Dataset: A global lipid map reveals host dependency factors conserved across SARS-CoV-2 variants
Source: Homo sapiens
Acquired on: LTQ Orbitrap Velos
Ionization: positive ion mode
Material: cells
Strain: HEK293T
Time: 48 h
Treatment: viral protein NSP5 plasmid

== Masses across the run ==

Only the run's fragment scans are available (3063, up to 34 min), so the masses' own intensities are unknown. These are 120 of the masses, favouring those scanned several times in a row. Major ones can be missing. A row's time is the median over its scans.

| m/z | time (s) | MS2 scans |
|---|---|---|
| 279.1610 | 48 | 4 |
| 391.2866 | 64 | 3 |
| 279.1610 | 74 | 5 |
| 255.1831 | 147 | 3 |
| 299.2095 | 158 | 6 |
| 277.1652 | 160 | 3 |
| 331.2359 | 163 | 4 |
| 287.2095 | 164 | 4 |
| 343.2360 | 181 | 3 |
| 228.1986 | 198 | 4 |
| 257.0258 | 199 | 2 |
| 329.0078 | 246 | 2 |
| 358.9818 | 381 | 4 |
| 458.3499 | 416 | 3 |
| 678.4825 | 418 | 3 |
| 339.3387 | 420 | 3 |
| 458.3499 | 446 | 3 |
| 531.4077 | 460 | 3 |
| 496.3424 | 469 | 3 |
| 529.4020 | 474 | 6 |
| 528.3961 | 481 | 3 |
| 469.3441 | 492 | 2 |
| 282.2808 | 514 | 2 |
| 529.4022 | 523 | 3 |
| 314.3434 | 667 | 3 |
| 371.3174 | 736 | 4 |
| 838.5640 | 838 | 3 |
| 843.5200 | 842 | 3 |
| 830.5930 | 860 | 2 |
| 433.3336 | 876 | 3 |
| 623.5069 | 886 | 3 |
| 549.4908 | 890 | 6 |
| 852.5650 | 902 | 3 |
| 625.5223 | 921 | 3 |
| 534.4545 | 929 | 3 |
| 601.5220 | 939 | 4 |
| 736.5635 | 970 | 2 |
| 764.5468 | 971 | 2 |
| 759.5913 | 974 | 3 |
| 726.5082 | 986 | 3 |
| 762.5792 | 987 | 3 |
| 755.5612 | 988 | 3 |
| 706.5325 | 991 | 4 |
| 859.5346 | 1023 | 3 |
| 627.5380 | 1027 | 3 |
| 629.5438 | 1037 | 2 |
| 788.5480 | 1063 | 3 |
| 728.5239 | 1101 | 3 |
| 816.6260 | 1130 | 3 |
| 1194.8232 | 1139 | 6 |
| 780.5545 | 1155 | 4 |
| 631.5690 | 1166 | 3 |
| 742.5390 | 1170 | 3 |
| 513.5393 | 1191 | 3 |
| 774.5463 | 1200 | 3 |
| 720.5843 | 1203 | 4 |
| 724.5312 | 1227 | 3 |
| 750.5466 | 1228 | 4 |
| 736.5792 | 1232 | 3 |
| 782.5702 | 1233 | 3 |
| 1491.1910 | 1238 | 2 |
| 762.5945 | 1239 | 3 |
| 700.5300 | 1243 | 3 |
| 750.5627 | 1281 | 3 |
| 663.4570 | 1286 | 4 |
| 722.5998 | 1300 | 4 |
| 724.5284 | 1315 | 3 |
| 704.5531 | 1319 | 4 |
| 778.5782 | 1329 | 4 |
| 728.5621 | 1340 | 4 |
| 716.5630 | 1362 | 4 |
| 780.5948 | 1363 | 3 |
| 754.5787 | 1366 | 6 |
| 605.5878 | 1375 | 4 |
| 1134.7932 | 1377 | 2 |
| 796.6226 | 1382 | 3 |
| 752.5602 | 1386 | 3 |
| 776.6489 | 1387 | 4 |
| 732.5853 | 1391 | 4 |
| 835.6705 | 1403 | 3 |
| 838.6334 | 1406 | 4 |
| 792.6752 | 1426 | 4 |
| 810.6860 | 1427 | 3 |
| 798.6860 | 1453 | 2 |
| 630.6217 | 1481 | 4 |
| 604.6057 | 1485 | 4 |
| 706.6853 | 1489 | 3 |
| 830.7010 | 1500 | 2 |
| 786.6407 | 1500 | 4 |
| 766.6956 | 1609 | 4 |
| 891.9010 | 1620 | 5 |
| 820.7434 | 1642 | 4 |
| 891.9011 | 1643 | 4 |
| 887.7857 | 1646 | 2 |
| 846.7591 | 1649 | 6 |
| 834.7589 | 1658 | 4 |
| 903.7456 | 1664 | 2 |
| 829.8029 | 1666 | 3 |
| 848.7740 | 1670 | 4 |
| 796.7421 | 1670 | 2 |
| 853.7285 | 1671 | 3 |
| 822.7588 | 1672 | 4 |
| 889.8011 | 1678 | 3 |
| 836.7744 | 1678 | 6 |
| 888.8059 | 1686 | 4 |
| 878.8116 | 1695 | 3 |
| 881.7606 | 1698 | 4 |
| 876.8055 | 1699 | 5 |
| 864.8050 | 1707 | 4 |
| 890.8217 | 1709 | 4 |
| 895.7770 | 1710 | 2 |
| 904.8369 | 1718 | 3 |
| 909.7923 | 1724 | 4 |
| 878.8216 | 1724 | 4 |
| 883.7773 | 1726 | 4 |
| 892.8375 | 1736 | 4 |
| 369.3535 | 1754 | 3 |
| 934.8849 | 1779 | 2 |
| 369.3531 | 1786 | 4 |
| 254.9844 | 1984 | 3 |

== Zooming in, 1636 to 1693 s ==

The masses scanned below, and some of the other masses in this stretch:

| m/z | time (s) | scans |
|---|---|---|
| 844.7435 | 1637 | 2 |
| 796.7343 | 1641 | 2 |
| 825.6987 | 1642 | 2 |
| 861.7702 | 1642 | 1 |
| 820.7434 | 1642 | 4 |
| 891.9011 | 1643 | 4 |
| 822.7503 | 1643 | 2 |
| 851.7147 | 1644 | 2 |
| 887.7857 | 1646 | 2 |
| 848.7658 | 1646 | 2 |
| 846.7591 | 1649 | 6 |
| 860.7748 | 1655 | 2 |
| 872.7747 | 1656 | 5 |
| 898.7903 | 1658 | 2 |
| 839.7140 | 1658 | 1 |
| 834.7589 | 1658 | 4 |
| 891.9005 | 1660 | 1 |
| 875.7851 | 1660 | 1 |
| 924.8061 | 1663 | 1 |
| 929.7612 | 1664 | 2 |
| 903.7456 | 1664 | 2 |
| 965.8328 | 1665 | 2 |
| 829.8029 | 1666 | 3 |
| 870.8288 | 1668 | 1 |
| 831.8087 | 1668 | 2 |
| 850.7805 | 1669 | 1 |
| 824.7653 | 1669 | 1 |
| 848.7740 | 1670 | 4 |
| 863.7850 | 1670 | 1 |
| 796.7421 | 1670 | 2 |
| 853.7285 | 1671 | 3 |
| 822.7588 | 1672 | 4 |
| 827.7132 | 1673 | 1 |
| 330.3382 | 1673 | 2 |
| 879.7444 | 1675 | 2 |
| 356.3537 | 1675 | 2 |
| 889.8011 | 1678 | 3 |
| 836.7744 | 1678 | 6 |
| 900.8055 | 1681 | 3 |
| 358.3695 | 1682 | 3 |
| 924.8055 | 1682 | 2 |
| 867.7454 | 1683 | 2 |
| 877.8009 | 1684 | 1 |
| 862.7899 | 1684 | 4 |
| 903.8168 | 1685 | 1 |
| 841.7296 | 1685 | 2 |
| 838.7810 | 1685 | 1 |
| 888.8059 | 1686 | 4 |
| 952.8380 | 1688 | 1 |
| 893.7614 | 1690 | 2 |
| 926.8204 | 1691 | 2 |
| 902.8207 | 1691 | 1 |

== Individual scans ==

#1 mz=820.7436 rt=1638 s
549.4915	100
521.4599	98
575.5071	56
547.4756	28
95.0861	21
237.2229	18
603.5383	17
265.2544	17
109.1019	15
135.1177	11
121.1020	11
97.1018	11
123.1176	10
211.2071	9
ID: triacylglycerol; TG 48:2; C51H94O6; [M+NH4]+. Sum composition; the individual chains are not resolved.
Peaks:
  603.5383 C39H71O4+
  575.5071 C37H67O4+
  549.4915 C35H65O4+
  547.4756 C35H63O4+
  521.4599 C33H61O4+
  265.2544 C18H33O+
  237.2229 C16H29O+
  211.2071 C14H27O+
  135.1177 C10H15+
  123.1176 C9H15+
  121.1020 C9H13+
  109.1019 C8H13+
  97.1018 C7H13+
  95.0861 C7H11+

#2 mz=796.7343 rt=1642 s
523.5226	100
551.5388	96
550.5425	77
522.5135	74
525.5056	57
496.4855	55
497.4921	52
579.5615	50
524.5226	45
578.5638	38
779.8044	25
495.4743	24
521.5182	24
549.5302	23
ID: Ion formula probably C49H96NO6+. The selected precursor is its M+2 isotope peak.

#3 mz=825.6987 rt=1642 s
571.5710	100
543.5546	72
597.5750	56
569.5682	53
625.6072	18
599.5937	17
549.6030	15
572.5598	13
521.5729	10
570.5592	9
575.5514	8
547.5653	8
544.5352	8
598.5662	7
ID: Comes out with scan 1, and together they fit one molecule, C51H94O6, as [M+NH4]+ there and [M+Na]+ here. The ion is then C51H94NaO6+.
Peaks:
  571.5710 C36H75O4+
  543.5546 C38H71O+

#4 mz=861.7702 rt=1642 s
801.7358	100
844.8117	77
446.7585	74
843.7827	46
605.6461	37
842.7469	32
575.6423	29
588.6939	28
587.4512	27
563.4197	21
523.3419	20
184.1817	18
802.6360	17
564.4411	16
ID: Composition C53H101N2O6+; not identified further. Another ion of the same compound would help confirm this.

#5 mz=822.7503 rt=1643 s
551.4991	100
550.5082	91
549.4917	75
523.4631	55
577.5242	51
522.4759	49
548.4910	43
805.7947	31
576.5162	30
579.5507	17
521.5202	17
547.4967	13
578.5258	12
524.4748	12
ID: Ion formula probably C51H98NO6+. The selected precursor is its M+2 isotope peak.

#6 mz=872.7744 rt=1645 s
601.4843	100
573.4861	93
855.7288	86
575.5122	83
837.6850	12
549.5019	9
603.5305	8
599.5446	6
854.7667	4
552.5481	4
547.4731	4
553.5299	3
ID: Ion formula probably C55H102NO6+.

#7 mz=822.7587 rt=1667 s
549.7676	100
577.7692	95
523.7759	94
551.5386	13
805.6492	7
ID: Ion formula probably C51H100NO6+. This scan alone may not settle the call. Some main peaks are unassigned, so the spectrum may be mixed.

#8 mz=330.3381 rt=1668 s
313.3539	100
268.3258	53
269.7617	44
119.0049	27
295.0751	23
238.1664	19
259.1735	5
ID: Ion formula probably C20H44NO2+. Some main peaks are unassigned, so the spectrum may be mixed.

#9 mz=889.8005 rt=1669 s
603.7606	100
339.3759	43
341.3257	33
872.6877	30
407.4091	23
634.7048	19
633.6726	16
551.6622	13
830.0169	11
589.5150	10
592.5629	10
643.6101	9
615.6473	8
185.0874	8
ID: Ion formula probably C55H105N2O6+. Another ion of the same compound would help confirm this.

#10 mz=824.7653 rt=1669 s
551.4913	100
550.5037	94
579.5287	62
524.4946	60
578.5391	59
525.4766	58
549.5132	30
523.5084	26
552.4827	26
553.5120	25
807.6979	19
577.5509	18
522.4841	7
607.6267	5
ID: Ion formula probably C51H100NO6+. The selected precursor is its M+2 isotope peak.

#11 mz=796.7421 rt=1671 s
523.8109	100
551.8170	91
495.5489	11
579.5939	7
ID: Ion formula probably C49H98NO6+. Some main peaks are unassigned, so the spectrum may be mixed.

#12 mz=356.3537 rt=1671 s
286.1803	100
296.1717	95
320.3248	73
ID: Composition C22H46NO2+; not identified further.

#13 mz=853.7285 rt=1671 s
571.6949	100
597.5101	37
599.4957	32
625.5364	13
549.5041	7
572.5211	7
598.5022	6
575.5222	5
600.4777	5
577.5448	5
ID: Composition C53H98NaO6+; not identified further. This scan alone may not settle the call.

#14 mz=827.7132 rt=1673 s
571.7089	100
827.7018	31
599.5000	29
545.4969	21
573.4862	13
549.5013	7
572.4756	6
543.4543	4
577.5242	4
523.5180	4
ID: Ion formula probably C51H96NaO6+. This scan alone may not settle the call.

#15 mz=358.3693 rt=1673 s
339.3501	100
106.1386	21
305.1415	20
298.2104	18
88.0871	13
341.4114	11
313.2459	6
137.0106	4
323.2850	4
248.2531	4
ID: Ion formula probably C22H48NO2+.

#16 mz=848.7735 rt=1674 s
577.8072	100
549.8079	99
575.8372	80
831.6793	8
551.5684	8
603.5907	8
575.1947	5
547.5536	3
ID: Ion formula probably C53H102NO6+. Some main peaks are unassigned, so the spectrum may be mixed.

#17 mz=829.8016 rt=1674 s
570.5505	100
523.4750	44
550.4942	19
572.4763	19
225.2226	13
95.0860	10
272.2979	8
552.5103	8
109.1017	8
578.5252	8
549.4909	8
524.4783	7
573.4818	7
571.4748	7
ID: Low-mass fragments fit 109.1017 C8H13+, 95.0860 C7H11+.

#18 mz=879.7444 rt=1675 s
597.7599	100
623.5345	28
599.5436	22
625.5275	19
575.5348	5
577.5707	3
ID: Composition C55H100NaO6+; not identified further. This scan alone may not settle the call.

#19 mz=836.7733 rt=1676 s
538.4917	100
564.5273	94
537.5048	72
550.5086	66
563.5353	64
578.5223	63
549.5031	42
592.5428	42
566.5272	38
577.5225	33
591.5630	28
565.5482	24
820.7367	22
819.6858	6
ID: Ion formula probably C52H102NO6+.

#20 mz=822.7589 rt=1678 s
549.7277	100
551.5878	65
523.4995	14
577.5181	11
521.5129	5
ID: Ion formula probably C51H100NO6+.

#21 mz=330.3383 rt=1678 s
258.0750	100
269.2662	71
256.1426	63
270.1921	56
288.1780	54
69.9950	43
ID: Ion formula probably C20H44NO2+. Some main peaks are unassigned, so the spectrum may be mixed.

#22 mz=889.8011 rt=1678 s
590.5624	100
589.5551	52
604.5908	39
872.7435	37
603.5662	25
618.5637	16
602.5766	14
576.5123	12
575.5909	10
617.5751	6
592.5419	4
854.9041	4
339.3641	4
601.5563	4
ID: Ion formula probably C55H105N2O6+. Another ion of the same compound would help confirm this.

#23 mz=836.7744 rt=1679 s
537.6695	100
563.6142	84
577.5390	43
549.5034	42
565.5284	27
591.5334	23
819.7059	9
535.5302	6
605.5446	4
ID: Ion formula probably C52H102NO6+.

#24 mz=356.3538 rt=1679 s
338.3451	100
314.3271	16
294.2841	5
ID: Composition C22H46NO2+; not identified further.

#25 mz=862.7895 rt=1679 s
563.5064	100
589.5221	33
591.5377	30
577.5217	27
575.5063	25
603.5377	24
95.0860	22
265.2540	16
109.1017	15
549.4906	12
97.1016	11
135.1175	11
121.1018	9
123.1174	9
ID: Level 3: TG 51:2 | C54H100O6 | [M+NH4]+. Sum composition; the individual chains are not resolved.
Peaks:
  603.5377 C39H71O4+
  591.5377 C38H71O4+
  589.5221 C38H69O4+
  577.5217 C37H69O4+
  575.5063 C37H67O4+
  563.5064 C36H67O4+
  549.4906 C35H65O4+
  265.2540 C18H33O+
  135.1175 C10H15+
  123.1174 C9H15+
  121.1018 C9H13+
  109.1017 C8H13+
  97.1016 C7H13+
  95.0860 C7H11+

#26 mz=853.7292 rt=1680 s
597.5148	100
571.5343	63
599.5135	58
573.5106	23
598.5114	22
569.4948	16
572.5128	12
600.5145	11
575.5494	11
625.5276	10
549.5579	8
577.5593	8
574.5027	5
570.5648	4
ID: Composition C53H98NaO6+; not identified further. This scan alone may not settle the call.

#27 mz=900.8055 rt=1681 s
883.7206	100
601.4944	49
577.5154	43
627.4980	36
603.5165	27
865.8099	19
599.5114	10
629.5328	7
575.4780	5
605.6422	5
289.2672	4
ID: Ion formula probably C57H106NO6+. This scan alone may not settle the call. Some main peaks are unassigned, so the spectrum may be mixed.

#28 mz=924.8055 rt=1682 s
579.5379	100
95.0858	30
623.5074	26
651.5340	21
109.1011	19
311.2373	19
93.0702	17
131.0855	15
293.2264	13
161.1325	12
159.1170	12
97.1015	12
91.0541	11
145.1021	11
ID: Likely formula C59H102O6 ([M+NH4]+, ion C59H106NO6+).
Peaks:
  623.5074 C41H67O4+
  579.5379 C37H71O4+
  161.1325 C12H17+
  159.1170 C12H15+
  145.1021 C11H13+
  131.0855 C10H11+
  109.1011 C8H13+
  97.1015 C7H13+
  95.0858 C7H11+
  93.0702 C7H9+
  91.0541 C7H7+

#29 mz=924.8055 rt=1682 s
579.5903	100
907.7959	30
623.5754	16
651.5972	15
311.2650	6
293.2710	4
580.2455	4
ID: Likely formula C59H102O6 ([M+NH4]+, ion C59H106NO6+). This scan alone may not settle the call.
Peaks:
  651.5972 C41H79O5+
  579.5903 C42H75+

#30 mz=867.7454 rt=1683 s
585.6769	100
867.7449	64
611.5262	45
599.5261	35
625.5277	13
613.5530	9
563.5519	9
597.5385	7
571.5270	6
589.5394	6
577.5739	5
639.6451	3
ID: Elutes with scan 25, and the two masses fit one molecule, C54H100O6, as [M+NH4]+ there and [M+Na]+ here. That would make the ion C54H100NaO6+.

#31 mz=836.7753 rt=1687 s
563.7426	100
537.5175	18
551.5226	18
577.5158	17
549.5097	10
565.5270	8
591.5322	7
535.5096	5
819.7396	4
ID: Ion formula probably C52H102NO6+.

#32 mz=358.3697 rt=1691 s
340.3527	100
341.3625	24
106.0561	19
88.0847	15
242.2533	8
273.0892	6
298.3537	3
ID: Ion formula probably C22H48NO2+. Some main peaks are unassigned, so the spectrum may be mixed.

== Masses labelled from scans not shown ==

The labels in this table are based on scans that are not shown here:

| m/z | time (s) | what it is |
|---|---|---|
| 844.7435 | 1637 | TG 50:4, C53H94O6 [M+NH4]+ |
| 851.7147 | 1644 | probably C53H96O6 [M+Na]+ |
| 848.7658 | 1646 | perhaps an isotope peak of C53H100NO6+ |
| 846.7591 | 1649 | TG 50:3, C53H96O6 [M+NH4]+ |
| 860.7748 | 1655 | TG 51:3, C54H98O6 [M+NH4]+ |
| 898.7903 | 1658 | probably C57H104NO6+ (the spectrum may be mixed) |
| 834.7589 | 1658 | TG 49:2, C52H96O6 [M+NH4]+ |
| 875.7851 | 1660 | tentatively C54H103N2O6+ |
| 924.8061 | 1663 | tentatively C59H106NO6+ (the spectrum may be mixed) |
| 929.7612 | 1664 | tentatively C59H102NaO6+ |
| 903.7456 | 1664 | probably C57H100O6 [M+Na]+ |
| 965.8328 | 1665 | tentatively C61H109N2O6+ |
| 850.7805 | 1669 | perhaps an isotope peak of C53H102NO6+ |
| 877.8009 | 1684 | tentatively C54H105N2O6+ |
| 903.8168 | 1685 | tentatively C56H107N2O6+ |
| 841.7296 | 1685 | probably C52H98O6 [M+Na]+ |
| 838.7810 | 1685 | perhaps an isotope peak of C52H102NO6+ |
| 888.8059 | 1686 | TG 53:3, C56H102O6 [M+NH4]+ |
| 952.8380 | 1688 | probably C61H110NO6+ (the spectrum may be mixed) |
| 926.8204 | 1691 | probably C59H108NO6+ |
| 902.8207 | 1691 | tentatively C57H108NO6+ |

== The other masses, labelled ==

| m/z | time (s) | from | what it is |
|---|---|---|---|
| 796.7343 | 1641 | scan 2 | perhaps an isotope peak of C49H96NO6+ |
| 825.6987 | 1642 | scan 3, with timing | probably [M+Na]+ of the molecule that gives 820.7434 (TG 48:2) |
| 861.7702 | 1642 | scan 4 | probably C53H101N2O6+ |
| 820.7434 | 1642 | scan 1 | TG 48:2, C51H94O6 [M+NH4]+ |
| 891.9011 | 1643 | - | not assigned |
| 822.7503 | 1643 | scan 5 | perhaps an isotope peak of C51H98NO6+ |
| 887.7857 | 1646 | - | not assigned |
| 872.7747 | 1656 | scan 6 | tentatively C55H102NO6+ |
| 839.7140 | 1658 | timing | probably [M+Na]+ of the molecule that gives 834.7589 (TG 49:2) |
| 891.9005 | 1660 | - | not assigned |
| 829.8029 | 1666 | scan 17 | not assigned |
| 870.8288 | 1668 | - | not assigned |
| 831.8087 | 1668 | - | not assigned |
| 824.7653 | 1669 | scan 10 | perhaps an isotope peak of C51H100NO6+ |
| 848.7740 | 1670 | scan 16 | tentatively C53H102NO6+ (the spectrum may be mixed) |
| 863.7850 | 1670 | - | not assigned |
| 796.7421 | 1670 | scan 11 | tentatively C49H98NO6+ (the spectrum may be mixed) |
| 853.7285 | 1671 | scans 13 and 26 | probably C53H98NaO6+ |
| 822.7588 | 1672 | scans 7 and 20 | tentatively C51H100NO6+ (the spectrum may be mixed) |
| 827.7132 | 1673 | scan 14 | tentatively C51H96NaO6+ |
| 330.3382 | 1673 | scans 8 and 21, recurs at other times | tentatively C20H44NO2+ (the spectrum may be mixed) (perhaps background, or a peak's tail) |
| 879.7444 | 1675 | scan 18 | probably C55H100NaO6+ |
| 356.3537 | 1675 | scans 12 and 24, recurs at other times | probably C22H46NO2+ (perhaps background, or a peak's tail) |
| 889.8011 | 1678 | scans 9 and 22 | tentatively C55H105N2O6+ |
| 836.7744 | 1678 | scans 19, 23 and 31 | tentatively C52H102NO6+ |
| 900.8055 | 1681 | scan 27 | tentatively C57H106NO6+ (the spectrum may be mixed) |
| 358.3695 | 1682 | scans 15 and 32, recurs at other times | tentatively C22H48NO2+ (perhaps background, or a peak's tail) |
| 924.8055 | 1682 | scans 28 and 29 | probably C59H102O6 [M+NH4]+ |
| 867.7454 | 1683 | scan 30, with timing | probably [M+Na]+ of the molecule that gives 862.7899 (TG 51:2) |
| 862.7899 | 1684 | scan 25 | TG 51:2, C54H100O6 [M+NH4]+ |
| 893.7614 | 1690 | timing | probably [M+Na]+ of the molecule that gives 888.8059 (TG 53:3) |

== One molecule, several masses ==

- At 1642 s, 2 masses probably come from one molecule, TG 48:2 (C51H94O6): 820.7434 [M+NH4]+ and 825.6987 [M+Na]+.
- At 1658 s, 2 masses probably come from one molecule, TG 49:2 (C52H96O6): 834.7589 [M+NH4]+ and 839.7140 [M+Na]+.
- At 1684 s, 2 masses probably come from one molecule, TG 51:2 (C54H100O6): 862.7899 [M+NH4]+ and 867.7454 [M+Na]+.
- At 1686 s, 2 masses probably come from one molecule, TG 53:3 (C56H102O6): 888.8059 [M+NH4]+ and 893.7614 [M+Na]+.